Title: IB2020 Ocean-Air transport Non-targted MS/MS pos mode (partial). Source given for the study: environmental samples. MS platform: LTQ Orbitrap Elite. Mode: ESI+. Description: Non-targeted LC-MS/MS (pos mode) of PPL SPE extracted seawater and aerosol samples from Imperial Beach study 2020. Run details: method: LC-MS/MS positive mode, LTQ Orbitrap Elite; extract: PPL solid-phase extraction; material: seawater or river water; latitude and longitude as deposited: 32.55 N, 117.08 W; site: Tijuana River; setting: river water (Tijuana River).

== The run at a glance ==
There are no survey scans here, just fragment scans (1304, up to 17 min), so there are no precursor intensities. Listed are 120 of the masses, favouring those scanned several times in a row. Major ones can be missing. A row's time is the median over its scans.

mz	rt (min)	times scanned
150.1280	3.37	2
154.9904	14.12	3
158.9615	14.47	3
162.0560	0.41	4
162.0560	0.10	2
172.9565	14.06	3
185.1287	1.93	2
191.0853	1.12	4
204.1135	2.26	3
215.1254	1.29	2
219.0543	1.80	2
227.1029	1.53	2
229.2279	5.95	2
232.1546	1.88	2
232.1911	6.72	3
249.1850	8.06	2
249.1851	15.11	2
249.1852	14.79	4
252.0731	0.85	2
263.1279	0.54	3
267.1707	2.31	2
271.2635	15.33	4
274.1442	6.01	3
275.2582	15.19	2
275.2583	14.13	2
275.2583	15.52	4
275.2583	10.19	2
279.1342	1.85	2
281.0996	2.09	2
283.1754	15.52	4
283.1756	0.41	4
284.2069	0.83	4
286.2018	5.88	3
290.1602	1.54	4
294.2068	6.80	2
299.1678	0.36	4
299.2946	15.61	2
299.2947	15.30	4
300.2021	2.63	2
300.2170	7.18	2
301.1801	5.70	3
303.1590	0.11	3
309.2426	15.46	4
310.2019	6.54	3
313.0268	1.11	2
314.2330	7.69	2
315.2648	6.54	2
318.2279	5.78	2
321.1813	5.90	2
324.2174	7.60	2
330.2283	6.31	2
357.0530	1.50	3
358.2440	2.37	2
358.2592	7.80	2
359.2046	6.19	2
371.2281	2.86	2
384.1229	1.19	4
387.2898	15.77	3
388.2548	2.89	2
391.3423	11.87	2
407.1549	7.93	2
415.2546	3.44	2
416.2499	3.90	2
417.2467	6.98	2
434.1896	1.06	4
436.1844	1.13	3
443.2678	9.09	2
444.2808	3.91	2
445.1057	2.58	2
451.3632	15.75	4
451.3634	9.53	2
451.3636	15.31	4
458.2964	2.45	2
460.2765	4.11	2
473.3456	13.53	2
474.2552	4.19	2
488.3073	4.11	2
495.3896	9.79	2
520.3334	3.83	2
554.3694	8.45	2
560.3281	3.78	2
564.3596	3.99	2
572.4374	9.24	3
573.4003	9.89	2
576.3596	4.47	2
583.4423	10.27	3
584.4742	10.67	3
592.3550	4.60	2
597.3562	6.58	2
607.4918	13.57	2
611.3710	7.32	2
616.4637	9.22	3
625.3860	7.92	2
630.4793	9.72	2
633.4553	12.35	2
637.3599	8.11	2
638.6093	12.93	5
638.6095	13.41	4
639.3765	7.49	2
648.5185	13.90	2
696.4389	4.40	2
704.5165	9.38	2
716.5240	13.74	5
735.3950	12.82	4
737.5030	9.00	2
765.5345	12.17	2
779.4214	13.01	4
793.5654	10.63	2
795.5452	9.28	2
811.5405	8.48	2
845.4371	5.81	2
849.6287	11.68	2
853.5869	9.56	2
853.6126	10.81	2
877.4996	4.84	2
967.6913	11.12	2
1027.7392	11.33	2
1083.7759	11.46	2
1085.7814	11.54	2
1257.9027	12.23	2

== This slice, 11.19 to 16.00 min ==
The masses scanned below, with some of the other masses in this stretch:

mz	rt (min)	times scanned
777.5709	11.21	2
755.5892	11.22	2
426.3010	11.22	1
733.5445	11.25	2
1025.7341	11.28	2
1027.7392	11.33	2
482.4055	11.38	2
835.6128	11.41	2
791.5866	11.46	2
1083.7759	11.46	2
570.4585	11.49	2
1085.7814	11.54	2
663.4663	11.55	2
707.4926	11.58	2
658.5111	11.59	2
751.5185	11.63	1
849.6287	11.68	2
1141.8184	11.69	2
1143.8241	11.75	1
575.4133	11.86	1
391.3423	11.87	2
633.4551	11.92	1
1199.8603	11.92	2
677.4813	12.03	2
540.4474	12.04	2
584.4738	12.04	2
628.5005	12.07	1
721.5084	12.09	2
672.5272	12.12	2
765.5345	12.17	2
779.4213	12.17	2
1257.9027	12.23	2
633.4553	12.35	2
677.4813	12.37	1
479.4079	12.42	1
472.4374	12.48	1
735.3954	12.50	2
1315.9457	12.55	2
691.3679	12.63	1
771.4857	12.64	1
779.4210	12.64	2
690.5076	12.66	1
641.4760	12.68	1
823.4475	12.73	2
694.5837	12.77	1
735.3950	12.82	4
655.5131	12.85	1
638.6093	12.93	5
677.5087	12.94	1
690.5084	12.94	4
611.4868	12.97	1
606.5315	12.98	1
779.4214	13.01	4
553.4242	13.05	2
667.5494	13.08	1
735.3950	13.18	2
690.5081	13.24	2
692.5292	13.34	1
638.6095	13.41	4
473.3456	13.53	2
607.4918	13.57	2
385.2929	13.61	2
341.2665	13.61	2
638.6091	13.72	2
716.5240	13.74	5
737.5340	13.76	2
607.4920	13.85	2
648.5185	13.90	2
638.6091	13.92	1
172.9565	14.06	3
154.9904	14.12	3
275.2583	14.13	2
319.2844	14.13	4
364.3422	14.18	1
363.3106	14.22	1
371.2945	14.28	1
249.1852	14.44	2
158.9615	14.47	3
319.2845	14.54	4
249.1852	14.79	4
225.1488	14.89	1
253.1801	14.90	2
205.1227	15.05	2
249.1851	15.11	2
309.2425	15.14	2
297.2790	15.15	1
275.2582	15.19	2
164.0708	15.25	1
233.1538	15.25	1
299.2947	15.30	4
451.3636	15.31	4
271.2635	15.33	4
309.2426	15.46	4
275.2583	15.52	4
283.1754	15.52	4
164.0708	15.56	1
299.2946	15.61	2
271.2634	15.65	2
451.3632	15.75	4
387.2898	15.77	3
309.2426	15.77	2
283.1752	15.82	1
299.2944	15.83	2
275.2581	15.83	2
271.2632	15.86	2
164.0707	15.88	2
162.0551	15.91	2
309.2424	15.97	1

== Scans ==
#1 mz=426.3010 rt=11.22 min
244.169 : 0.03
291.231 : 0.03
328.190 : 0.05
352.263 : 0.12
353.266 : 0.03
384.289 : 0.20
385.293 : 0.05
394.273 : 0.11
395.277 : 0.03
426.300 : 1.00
Ion C27H40NO3+, likely [M+H]+ of C27H39NO3; structure open. Estimated probability 0.80.
Peaks:
- 426.300 = C27H40NO3+ (precursor)
- 394.273 = C26H36NO2+
- 384.289 = C25H38NO2+
- 352.263 = C24H34NO+
- 328.190 = C20H26NO3+
- 291.231 = C19H31O2+
- 244.169 = C16H22NO+

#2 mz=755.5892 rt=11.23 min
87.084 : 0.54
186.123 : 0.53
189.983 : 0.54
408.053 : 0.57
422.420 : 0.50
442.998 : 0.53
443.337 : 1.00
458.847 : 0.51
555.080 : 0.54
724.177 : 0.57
Ion formula probably C40H83O12+. This ion alone may not settle the call.

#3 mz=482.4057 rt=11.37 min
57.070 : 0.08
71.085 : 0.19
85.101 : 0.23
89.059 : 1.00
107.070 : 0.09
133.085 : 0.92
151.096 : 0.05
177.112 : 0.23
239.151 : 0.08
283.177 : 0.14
Ion C25H56NO7+, likely [M+NH4]+ of C25H52O7; structure open. Estimated probability 0.86. Class: Organooxygen compounds.
Peaks:
- 151.096 = C6H15O4+
- 107.070 = C4H11O3+
- 85.101 = C6H13+
- 71.085 = C5H11+
- 57.070 = C4H9+
Chance of each structure for C25H52O7 [M+NH4]+:
- CCCCCCCCCCCCCOCCOCCOCCOCCOCCOCCO 27%
- CCCCCCCCCCCC(C)OCCOCCOCCOCCOCCOCCO (in silico) 8%
- something else 65%

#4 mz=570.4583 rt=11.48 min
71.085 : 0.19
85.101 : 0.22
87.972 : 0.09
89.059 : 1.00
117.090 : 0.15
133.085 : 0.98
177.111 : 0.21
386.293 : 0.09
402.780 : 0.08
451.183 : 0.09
Ion C29H64NO9+, likely [M+NH4]+ of C29H60O9; structure open. Estimated probability 0.94. Class: Organooxygen compounds.
Peaks:
- 177.111 = C8H17O4+
- 133.085 = C6H13O3+
- 117.090 = C6H13O2+
- 89.059 = C4H9O2+
- 85.101 = C6H13+
- 71.085 = C5H11+
Chance of each structure for C29H60O9 [M+NH4]+:
- CCCCCCCCCCCCCOCCOCCOCCOCCOCCOCCOCCOCCO 54%
- CC(C)CCCCCCCCCCOCCOCCOCCOCCOCCOCCOCCOCCO 5%
- CCCCCCCCCCCC(C)OCCOCCOCCOCCOCCOCCOCCOCCO 4%
- something else 37%

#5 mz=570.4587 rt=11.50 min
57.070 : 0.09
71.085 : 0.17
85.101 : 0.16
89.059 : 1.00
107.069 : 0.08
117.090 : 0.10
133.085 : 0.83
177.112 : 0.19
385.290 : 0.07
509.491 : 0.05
[M+NH4]+ of C29H60O9; a weak lead is CCCCCCCCCCCCCOCCOCCOCCOCCOCCOCCOCCOCCO or something close to it. Estimated probability 0.52. Class: Organooxygen compounds.
Peaks:
- 177.112 = C8H17O4+
- 133.085 = C6H13O3+
- 117.090 = C6H13O2+
- 107.069 = C4H11O3+
- 89.059 = C4H9O2+
- 85.101 = C6H13+
- 71.085 = C5H11+
- 57.070 = C4H9+
Chance of each structure for C29H60O9 [M+NH4]+:
- CCCCCCCCCCCCCOCCOCCOCCOCCOCCOCCOCCOCCO 26%
- CC(C)CCCCCCCCCCOCCOCCOCCOCCOCCOCCOCCOCCO 10%
- something else 64%

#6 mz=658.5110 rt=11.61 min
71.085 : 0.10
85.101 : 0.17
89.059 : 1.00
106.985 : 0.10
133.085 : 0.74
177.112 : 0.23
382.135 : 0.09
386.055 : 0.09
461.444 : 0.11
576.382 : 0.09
Ion C33H72NO11+, likely [M+NH4]+ of C33H68O11; structure open. Estimated probability 0.89. Class: Organooxygen compounds.
Peaks:
- 177.112 = C8H17O4+
- 133.085 = C6H13O3+
- 89.059 = C4H9O2+
- 85.101 = C6H13+
- 71.085 = C5H11+

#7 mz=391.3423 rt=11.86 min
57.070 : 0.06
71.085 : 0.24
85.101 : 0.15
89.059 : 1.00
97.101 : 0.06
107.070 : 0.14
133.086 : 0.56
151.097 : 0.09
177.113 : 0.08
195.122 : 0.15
[M+H]+ of C22H46O5; a weak lead is 2-[2-[2-(2-tetradecoxyethoxy)ethoxy]ethoxy]ethanol, CCCCCCCCCCCCCCOCCOCCOCCOCCO or something close to it. Estimated probability 0.63. Class: Organooxygen compounds.
Peaks:
- 195.122 = C8H19O5+
- 151.097 = C6H15O4+
- 107.070 = C4H11O3+
- 97.101 = C7H13+
- 85.101 = C6H13+
- 71.085 = C5H11+
- 57.070 = C4H9+

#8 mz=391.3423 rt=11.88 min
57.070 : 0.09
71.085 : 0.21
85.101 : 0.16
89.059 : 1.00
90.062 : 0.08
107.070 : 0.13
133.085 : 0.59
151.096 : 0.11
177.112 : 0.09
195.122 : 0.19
[M+H]+ of C22H46O5; a weak lead is 2-[2-[2-(2-tetradecoxyethoxy)ethoxy]ethoxy]ethanol, CCCCCCCCCCCCCCOCCOCCOCCOCCO or something close to it. Estimated probability 0.64. Class: Organooxygen compounds.
Peaks:
- 195.122 = C8H19O5+
- 151.096 = C6H15O4+
- 107.070 = C4H11O3+
- 85.101 = C6H13+
- 71.085 = C5H11+
- 57.070 = C4H9+

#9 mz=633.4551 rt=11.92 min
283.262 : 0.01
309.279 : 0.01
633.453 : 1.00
Ion C32H66NaO10+, likely [M+Na]+ of C32H66O10; structure open. Estimated probability 0.90. Class: Organooxygen compounds. This ion alone may not settle the call.
Peaks:
- 633.453 = C32H66NaO10+ (precursor)
- 283.262 = C18H35O2+

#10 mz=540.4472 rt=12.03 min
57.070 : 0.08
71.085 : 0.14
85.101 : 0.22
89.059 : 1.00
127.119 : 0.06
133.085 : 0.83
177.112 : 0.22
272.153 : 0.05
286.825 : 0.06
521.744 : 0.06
[M+NH4]+ of C28H58O8; a weak lead is CCCCCCCCCCCCCCOCCOCCOCCOCCOCCOCCOCCO or something close to it. Estimated probability 0.52. Class: Organooxygen compounds.
Peaks:
- 85.101 = C6H13+
- 71.085 = C5H11+
- 57.070 = C4H9+
Chance of each structure for C28H58O8 [M+NH4]+:
- CCCCCCCCCCCCCCOCCOCCOCCOCCOCCOCCOCCO 32%
- something else 68%

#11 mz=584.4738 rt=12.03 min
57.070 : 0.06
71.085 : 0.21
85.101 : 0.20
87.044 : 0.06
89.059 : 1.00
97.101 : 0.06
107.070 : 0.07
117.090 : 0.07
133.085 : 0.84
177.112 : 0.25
[M+NH4]+ of C30H62O9; a weak lead is CCCCCCCCCCCCCCOCCOCCOCCOCCOCCOCCOCCOCCO or something close to it. Estimated probability 0.53. Class: Organooxygen compounds.
Peaks:
- 177.112 = C8H17O4+
- 133.085 = C6H13O3+
- 117.090 = C6H13O2+
- 107.070 = C4H11O3+
- 97.101 = C7H13+
- 89.059 = C4H9O2+
- 87.044 = C4H7O2+
- 85.101 = C6H13+
- 71.085 = C5H11+
- 57.070 = C4H9+
Chance of each structure for C30H62O9 [M+NH4]+:
- CCCCCCCCCCCCCCOCCOCCOCCOCCOCCOCCOCCOCCO 35%
- something else 65%

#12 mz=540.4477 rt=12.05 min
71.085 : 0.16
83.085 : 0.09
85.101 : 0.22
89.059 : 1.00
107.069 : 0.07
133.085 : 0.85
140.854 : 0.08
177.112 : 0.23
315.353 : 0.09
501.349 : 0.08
[M+NH4]+ of C28H58O8; a weak lead is CCCCCCCCCCCCCCOCCOCCOCCOCCOCCOCCOCCO or something close to it. Estimated probability 0.52. Class: Organooxygen compounds.
Peaks:
- 107.069 = C4H11O3+
- 85.101 = C6H13+
- 83.085 = C6H11+
- 71.085 = C5H11+
Chance of each structure for C28H58O8 [M+NH4]+:
- CCCCCCCCCCCCCCOCCOCCOCCOCCOCCOCCOCCO 31%
- something else 69%

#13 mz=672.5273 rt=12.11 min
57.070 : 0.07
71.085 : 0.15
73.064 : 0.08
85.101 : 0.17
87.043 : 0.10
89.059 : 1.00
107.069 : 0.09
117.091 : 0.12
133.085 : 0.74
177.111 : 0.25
[M+NH4]+ of C34H70O11; a weak lead is CCCCCCCCCCCCCCOCCOCCOCCOCCOCCOCCOCCOCCOCCOCCO or something close to it. Estimated probability 0.53. Class: Organooxygen compounds.
Peaks:
- 177.111 = C8H17O4+
- 133.085 = C6H13O3+
- 117.091 = C6H13O2+
- 107.069 = C4H11O3+
- 89.059 = C4H9O2+
- 87.043 = C4H7O2+
- 85.101 = C6H13+
- 73.064 = C4H9O+
- 71.085 = C5H11+
- 57.070 = C4H9+
Chance of each structure for C34H70O11 [M+NH4]+:
- CCCCCCCCCCCCCCOCCOCCOCCOCCOCCOCCOCCOCCOCCOCCO 35%
- something else 65%

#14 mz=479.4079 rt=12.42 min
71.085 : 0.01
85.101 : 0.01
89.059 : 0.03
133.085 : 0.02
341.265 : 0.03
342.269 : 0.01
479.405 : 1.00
Ion formula probably C28H56NaO4+. Estimated probability 0.51.
Peaks:
- 479.405 = C28H56NaO4+ (precursor)
- 341.265 = C18H38NaO4+
- 85.101 = C6H13+
- 71.085 = C5H11+

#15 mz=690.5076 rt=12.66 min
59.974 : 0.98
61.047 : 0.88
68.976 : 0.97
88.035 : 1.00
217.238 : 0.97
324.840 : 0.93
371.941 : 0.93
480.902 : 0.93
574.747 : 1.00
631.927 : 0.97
Ion formula probably C37H73NO8P+.

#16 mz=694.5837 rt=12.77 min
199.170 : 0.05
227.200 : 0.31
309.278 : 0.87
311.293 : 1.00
Tentative formulas, best first: C38H80NO9+, score 0.72. Under C38H80NO9+: peaks explained: 311.293 C20H39O2+, 309.278 C20H37O2+, 227.200 C14H27O2+. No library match.

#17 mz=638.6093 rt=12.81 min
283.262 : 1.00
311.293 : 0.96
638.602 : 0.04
Ion formula probably C40H80NO4+. Estimated probability 0.85.
Peaks:
- 638.602 = C40H80NO4+ (precursor)
- 311.293 = C20H39O2+
- 283.262 = C18H35O2+

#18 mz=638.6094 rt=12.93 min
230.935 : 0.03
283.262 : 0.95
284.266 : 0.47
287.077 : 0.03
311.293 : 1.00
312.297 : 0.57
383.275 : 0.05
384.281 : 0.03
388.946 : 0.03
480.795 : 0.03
The ion is C40H80NO4+. A better scan would help confirm this. Estimated probability 0.90.
Peaks:
- 311.293 = C20H39O2+
- 283.262 = C18H35O2+

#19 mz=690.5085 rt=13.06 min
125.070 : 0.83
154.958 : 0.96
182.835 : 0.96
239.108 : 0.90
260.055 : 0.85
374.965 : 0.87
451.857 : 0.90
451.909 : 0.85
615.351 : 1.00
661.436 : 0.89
Ion formula probably C37H73NO8P+. A better scan would help confirm this.

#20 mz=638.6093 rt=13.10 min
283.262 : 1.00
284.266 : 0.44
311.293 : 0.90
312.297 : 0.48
Ion formula probably C40H80NO4+. Estimated probability 0.85.
Peaks:
- 311.293 = C20H39O2+
- 283.262 = C18H35O2+

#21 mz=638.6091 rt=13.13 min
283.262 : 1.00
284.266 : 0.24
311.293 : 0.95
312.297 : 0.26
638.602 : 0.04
Ion formula probably C40H80NO4+. Estimated probability 0.85.
Peaks:
- 638.602 = C40H80NO4+ (precursor)
- 311.293 = C20H39O2+
- 283.262 = C18H35O2+

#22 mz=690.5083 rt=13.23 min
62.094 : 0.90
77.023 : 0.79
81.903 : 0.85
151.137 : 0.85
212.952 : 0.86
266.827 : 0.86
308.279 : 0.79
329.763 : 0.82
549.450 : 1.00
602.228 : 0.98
Ion formula probably C37H73NO8P+.

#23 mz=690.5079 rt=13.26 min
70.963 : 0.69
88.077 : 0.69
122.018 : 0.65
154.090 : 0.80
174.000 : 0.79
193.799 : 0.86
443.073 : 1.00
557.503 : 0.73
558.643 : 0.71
Ion formula probably C37H73NO8P+.

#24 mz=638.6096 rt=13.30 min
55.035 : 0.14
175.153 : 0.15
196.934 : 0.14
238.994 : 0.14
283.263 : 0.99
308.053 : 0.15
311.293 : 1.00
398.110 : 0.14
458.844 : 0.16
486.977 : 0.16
Ion formula probably C40H80NO4+. Estimated probability 0.79.
Peaks:
- 311.293 = C20H39O2+
- 283.263 = C18H35O2+

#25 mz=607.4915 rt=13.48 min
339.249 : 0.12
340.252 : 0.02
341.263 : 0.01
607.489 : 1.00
Ion formula probably C37H67O6+. This ion alone may not settle the call.

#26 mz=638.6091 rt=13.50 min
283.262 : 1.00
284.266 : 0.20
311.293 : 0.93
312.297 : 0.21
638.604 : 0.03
Ion formula probably C40H80NO4+. Estimated probability 0.85.
Peaks:
- 638.604 = C40H80NO4+ (precursor)
- 311.293 = C20H39O2+
- 283.262 = C18H35O2+

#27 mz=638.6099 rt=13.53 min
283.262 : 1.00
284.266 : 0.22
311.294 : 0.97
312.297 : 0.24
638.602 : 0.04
Ion formula probably C40H80NO4+. Estimated probability 0.85.
Peaks:
- 638.602 = C40H80NO4+ (precursor)
- 311.294 = C20H39O2+
- 283.262 = C18H35O2+

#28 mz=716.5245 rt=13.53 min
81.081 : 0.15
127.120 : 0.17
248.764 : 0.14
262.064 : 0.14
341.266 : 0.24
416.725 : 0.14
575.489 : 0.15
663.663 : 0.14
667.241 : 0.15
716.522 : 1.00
Ion formula probably C39H75NO8P+. A better scan would help confirm this.

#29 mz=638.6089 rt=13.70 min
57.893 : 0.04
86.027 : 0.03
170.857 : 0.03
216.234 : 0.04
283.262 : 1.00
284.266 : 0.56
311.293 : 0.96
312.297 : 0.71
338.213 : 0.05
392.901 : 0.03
Ion formula probably C40H80NO4+. A better scan would help confirm this. Estimated probability 0.83.
Peaks:
- 311.293 = C20H39O2+
- 283.262 = C18H35O2+

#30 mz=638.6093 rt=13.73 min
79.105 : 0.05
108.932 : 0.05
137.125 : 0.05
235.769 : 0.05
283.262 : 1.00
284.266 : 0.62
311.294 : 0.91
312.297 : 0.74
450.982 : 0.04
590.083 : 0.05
Ion formula probably C40H80NO4+. A better scan would help confirm this. Estimated probability 0.83.
Peaks:
- 311.294 = C20H39O2+
- 283.262 = C18H35O2+

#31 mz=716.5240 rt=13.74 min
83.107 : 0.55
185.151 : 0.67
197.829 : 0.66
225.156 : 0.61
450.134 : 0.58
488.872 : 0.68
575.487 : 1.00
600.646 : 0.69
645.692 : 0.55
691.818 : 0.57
The ion is C39H75NO8P+. A better scan would help confirm this.

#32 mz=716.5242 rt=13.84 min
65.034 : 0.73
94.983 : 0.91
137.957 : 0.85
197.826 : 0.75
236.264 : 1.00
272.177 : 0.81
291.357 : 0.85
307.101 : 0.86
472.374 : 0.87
The ion is C39H75NO8P+. A better scan would help confirm this.

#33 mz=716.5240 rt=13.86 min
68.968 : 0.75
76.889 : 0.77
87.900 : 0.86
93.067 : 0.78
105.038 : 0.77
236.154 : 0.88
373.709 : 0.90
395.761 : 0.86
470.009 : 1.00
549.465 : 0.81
The ion is C39H75NO8P+. A better scan would help confirm this.

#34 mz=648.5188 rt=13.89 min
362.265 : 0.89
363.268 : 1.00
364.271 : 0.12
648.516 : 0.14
Ion formula probably C37H71NNaO6+.

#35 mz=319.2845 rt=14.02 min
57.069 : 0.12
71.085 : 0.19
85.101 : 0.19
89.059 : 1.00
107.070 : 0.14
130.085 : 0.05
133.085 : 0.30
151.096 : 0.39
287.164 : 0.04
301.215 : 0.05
[M+H]+ of C18H38O4. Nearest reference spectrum Triethylene Glycol Monododecyl Ether, C(CO)OCCOCCOCCCCCCCCCCCC; the fit is partial, so an isomer is as likely. Branching and double-bond position are not determined by this spectrum.
Peaks:
- 151.096 = C6H15O4+
- 107.070 = C4H11O3+
- 85.101 = C6H13+
- 71.085 = C5H11+
- 57.069 = C4H9+

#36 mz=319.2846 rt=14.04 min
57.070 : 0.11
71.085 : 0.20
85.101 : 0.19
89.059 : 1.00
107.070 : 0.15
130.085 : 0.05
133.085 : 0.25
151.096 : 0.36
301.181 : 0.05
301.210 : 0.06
C18H38O4, [M+H]+: Triethylene Glycol Monododecyl Ether or an isomer (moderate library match). CCCCCCCCCCCCOCCOCCOCCO The spectrum does not place double bonds or branches.
Peaks:
- 151.096 = C6H15O4+
- 107.070 = C4H11O3+
- 85.101 = C6H13+
- 71.085 = C5H11+
- 57.070 = C4H9+

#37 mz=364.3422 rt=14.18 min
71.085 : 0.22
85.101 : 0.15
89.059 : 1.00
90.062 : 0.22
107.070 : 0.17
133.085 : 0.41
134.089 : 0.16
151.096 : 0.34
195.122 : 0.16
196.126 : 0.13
Ion C20H46NO4+, likely [M+NH4]+ of C20H42O4; structure open. Estimated probability 0.88. Class: Organooxygen compounds.
Peaks:
- 151.096 = C6H15O4+
- 107.070 = C4H11O3+
- 85.101 = C6H13+
- 71.085 = C5H11+
Chance of each structure for C20H42O4 [M+NH4]+:
- 2-[2-(2-tetradecoxyethoxy)ethoxy]ethanol, CCCCCCCCCCCCCCOCCOCCOCCO 52%
- something else 48%

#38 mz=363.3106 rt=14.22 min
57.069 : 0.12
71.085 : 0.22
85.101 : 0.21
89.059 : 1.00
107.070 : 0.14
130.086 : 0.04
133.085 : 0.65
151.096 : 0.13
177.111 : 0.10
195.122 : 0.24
Level 3: C20H42O5 | [M+H]+ | 3,6,9,12-Tetraoxatetracosan-1-ol or isomer | CCCCCCCCCCCCOCCOCCOCCOCCO Chain, branch and double-bond positions are not determined.
Peaks:
- 195.122 = C8H19O5+
- 151.096 = C6H15O4+
- 107.070 = C4H11O3+
- 85.101 = C6H13+
- 71.085 = C5H11+
- 57.069 = C4H9+

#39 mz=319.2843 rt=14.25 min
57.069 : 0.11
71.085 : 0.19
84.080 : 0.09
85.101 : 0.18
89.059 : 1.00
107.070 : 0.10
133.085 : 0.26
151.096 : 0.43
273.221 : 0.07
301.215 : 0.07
Level 3: C18H38O4 | [M+H]+ | Triethylene Glycol Monododecyl Ether or isomer | CCCCCCCCCCCCOCCOCCOCCO The spectrum does not place double bonds or branches.
Peaks:
- 151.096 = C6H15O4+
- 107.070 = C4H11O3+
- 85.101 = C6H13+
- 71.085 = C5H11+
- 57.069 = C4H9+

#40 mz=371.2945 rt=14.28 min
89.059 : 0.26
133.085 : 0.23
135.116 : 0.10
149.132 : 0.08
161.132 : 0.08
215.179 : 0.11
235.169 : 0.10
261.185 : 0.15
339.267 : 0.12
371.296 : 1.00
Mass differences fit CH4O to 339.267. Small ions: 161.132 C12H17+, 149.132 C11H17+, 135.116 C10H15+, 133.085 C6H13O3+, 89.059 C4H9O2+. No confident formula. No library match.

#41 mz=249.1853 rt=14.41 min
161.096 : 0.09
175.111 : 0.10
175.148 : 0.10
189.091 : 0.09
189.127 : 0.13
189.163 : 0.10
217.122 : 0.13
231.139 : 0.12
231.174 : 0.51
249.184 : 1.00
The ion is C16H25O2+. Estimated probability 0.99.
Peaks:
- 249.184 = C16H25O2+ (precursor)
- 231.174 = C16H23O+
- 189.163 = C14H21+
- 189.127 = C13H17O+
- 175.148 = C13H19+
- 175.111 = C12H15O+
- 161.096 = C11H13O+

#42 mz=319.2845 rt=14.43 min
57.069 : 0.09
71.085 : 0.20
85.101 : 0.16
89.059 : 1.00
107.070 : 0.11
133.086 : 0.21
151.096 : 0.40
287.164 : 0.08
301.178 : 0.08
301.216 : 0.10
C18H38O4, [M+H]+: Triethylene Glycol Monododecyl Ether or an isomer (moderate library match). O(CCO)CCOCCOCCCCCCCCCCCC Chain, branch and double-bond positions are not determined.
Peaks:
- 151.096 = C6H15O4+
- 107.070 = C4H11O3+
- 85.101 = C6H13+
- 71.085 = C5H11+
- 57.069 = C4H9+

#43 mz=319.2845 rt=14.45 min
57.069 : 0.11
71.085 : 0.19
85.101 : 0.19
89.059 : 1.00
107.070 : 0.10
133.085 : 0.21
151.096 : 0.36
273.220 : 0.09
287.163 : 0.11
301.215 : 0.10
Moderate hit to Triethylene Glycol Monododecyl Ether, C(CCCCC)CCCCCCOCCOCCOCCO; C18H38O4 as [M+H]+. The formula is firmer than the structure. Chain isomers are possible.
Peaks:
- 151.096 = C6H15O4+
- 107.070 = C4H11O3+
- 85.101 = C6H13+
- 71.085 = C5H11+
- 57.069 = C4H9+

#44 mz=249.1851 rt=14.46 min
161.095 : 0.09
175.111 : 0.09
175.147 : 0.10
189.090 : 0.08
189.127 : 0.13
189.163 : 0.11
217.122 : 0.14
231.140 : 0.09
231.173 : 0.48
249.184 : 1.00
The ion is C16H25O2+. Estimated probability 0.99.
Peaks:
- 249.184 = C16H25O2+ (precursor)
- 231.173 = C16H23O+
- 189.163 = C14H21+
- 189.127 = C13H17O+
- 175.147 = C13H19+
- 175.111 = C12H15O+
- 161.095 = C11H13O+

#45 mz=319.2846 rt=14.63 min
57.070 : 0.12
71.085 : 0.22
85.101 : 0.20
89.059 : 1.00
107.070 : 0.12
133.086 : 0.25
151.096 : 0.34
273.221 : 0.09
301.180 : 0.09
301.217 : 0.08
Formula C18H38O4, ion [M+H]+. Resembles Triethylene Glycol Monododecyl Ether (CCCCCCCCCCCCOCCOCCOCCO) but not peak for peak; possibly an isomer. Branching and double-bond position are not determined by this spectrum.
Peaks:
- 151.096 = C6H15O4+
- 107.070 = C4H11O3+
- 85.101 = C6H13+
- 71.085 = C5H11+
- 57.070 = C4H9+

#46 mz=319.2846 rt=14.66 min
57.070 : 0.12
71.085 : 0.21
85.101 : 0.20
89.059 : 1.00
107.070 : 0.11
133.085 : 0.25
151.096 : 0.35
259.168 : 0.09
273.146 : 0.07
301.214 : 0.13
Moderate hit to Triethylene Glycol Monododecyl Ether, C(COCCOCCCCCCCCCCCC)OCCO; C18H38O4 as [M+H]+. The formula is firmer than the structure. The spectrum does not place double bonds or branches.
Peaks:
- 151.096 = C6H15O4+
- 107.070 = C4H11O3+
- 85.101 = C6H13+
- 71.085 = C5H11+
- 57.070 = C4H9+

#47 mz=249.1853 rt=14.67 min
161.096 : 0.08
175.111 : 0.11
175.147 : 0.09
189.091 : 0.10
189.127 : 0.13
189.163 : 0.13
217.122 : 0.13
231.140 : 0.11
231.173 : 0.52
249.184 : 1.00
The ion is C16H25O2+. Estimated probability 0.99.
Peaks:
- 249.184 = C16H25O2+ (precursor)
- 231.173 = C16H23O+
- 189.163 = C14H21+
- 189.127 = C13H17O+
- 175.147 = C13H19+
- 175.111 = C12H15O+
- 161.096 = C11H13O+

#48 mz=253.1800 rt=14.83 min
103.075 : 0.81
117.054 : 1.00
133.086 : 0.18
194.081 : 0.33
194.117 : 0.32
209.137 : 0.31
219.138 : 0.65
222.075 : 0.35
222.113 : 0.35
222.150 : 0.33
Ion formula probably C15H25O3+. Much of the strong signal is not assigned to this ion.

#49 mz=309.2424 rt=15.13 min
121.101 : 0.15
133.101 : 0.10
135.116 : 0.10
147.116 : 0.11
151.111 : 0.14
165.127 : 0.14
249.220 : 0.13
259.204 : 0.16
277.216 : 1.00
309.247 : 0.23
The ion is C19H33O3+. Estimated probability 0.99. Class: Fatty Acyls.
Peaks:
- 277.216 = C18H29O2+
- 259.204 = C18H27O+
- 249.220 = C17H29O+
- 165.127 = C11H17O+
- 151.111 = C10H15O+
- 147.116 = C11H15+
- 135.116 = C10H15+
- 133.101 = C10H13+
- 121.101 = C9H13+

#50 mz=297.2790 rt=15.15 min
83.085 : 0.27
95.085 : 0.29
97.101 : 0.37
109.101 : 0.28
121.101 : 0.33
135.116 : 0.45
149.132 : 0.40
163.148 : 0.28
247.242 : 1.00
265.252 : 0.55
Ion C19H37O2+, likely [M+H]+ of C19H36O2; structure open. Estimated probability 0.84.
Peaks:
- 265.252 = C18H33O+
- 247.242 = C18H31+
- 163.148 = C12H19+
- 149.132 = C11H17+
- 135.116 = C10H15+
- 121.101 = C9H13+
- 109.101 = C8H13+
- 97.101 = C7H13+
- 95.085 = C7H11+
- 83.085 = C6H11+

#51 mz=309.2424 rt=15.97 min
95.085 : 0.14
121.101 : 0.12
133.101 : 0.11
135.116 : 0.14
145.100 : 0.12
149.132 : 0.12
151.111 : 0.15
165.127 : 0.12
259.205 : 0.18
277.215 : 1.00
The ion is C19H33O3+. Estimated probability 0.99. Class: Fatty Acyls.
Peaks:
- 277.215 = C18H29O2+
- 259.205 = C18H27O+
- 165.127 = C11H17O+
- 151.111 = C10H15O+
- 149.132 = C11H17+
- 145.100 = C11H13+
- 135.116 = C10H15+
- 133.101 = C10H13+
- 121.101 = C9H13+
- 95.085 = C7H11+

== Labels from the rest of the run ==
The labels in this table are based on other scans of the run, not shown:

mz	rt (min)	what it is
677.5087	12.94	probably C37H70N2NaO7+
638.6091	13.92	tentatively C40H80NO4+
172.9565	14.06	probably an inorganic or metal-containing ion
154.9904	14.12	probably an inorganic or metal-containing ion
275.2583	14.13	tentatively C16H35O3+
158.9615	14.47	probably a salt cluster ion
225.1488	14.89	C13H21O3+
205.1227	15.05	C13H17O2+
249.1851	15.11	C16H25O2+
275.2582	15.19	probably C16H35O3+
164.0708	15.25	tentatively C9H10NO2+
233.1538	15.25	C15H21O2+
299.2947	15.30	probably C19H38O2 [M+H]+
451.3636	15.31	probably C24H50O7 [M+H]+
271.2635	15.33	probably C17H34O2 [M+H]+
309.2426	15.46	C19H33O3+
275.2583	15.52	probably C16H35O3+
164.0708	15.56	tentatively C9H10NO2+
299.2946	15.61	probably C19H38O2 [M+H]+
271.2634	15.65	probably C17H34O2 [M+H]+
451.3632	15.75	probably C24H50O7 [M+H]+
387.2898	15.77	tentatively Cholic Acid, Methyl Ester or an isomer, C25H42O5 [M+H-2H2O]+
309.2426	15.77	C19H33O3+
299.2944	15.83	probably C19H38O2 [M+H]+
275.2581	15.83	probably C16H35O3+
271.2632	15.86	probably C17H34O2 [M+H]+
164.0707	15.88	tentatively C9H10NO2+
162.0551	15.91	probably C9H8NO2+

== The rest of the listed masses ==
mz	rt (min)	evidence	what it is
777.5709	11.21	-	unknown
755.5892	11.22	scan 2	tentatively C40H83O12+
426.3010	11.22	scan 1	probably C27H39NO3 [M+H]+
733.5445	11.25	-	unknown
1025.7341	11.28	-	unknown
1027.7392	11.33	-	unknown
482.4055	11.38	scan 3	probably C25H52O7 [M+NH4]+
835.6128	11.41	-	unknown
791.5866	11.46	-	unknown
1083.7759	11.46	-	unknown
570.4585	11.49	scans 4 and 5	tentatively CCCCCCCCCCCCCOCCOCCOCCOCCOCCOCCOCCOCCO or an isomer, C29H60O9 [M+NH4]+, usually a lab contaminant
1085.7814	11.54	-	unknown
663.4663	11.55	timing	probably [M+Na]+ of the molecule that gives 658.5111 (C33H68O11)
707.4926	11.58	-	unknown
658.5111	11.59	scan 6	probably C33H68O11 [M+NH4]+
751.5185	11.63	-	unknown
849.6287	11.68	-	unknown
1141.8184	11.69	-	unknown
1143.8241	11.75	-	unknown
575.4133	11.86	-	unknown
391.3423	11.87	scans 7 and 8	tentatively 2-[2-[2-(2-tetradecoxyethoxy)ethoxy]ethoxy]ethanol or an isomer, C22H46O5 [M+H]+, usually a lab contaminant
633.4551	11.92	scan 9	probably C32H66O10 [M+Na]+
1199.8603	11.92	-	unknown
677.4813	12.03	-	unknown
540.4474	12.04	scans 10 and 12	tentatively CCCCCCCCCCCCCCOCCOCCOCCOCCOCCOCCOCCO or an isomer, C28H58O8 [M+NH4]+, usually a lab contaminant
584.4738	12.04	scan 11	tentatively CCCCCCCCCCCCCCOCCOCCOCCOCCOCCOCCOCCOCCO or an isomer, C30H62O9 [M+NH4]+, usually a lab contaminant
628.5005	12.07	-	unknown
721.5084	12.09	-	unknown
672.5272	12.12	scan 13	tentatively CCCCCCCCCCCCCCOCCOCCOCCOCCOCCOCCOCCOCCOCCOCCO or an isomer, C34H70O11 [M+NH4]+, usually a lab contaminant
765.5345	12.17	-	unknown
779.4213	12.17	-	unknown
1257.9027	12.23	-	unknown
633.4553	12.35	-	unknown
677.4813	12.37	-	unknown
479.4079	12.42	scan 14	tentatively C28H56NaO4+
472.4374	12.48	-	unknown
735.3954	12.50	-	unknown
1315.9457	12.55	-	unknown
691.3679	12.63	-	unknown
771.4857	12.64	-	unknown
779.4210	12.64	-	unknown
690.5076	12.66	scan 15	tentatively C37H73NO8P+
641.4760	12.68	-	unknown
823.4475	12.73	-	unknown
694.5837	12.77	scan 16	unknown
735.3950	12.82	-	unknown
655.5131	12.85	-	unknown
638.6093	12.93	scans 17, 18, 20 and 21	tentatively C40H80NO4+
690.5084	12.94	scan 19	tentatively C37H73NO8P+
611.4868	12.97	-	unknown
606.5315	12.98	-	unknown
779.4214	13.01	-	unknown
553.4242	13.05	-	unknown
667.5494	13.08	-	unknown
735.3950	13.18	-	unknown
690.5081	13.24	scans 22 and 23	tentatively C37H73NO8P+
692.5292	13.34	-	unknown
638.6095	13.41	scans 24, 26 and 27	tentatively C40H80NO4+
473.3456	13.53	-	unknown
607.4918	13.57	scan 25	tentatively C37H67O6+
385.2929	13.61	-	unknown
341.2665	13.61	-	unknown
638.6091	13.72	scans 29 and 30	tentatively C40H80NO4+
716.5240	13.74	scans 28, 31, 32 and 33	tentatively C39H75NO8P+
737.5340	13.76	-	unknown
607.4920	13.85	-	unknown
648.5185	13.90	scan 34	tentatively C37H71NNaO6+
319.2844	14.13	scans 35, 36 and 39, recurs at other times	tentatively Triethylene Glycol Monododecyl Ether or an isomer, C18H38O4 [M+H]+, usually a lab contaminant (perhaps background, or a peak's tail)
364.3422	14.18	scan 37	probably C20H42O4 [M+NH4]+
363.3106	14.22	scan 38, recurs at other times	tentatively 3,6,9,12-Tetraoxatetracosan-1-ol or an isomer, C20H42O5 [M+H]+, usually a lab contaminant (perhaps background, or a peak's tail)
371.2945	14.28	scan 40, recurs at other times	unknown (perhaps background, or a peak's tail)
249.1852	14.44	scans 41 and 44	C16H25O2+
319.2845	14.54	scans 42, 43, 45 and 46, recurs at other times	tentatively Triethylene Glycol Monododecyl Ether or an isomer, C18H38O4 [M+H]+, usually a lab contaminant (perhaps background, or a peak's tail)
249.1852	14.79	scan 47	C16H25O2+
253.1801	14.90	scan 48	tentatively C15H25O3+ (the spectrum may be mixed)
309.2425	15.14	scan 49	C19H33O3+
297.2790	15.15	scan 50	probably C19H36O2 [M+H]+
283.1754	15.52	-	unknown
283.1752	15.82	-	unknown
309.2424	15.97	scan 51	C19H33O3+

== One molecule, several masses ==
- At 11.59 min, 2 masses probably come from one molecule, C33H68O11: 658.5111 [M+NH4]+ and 663.4663 [M+Na]+.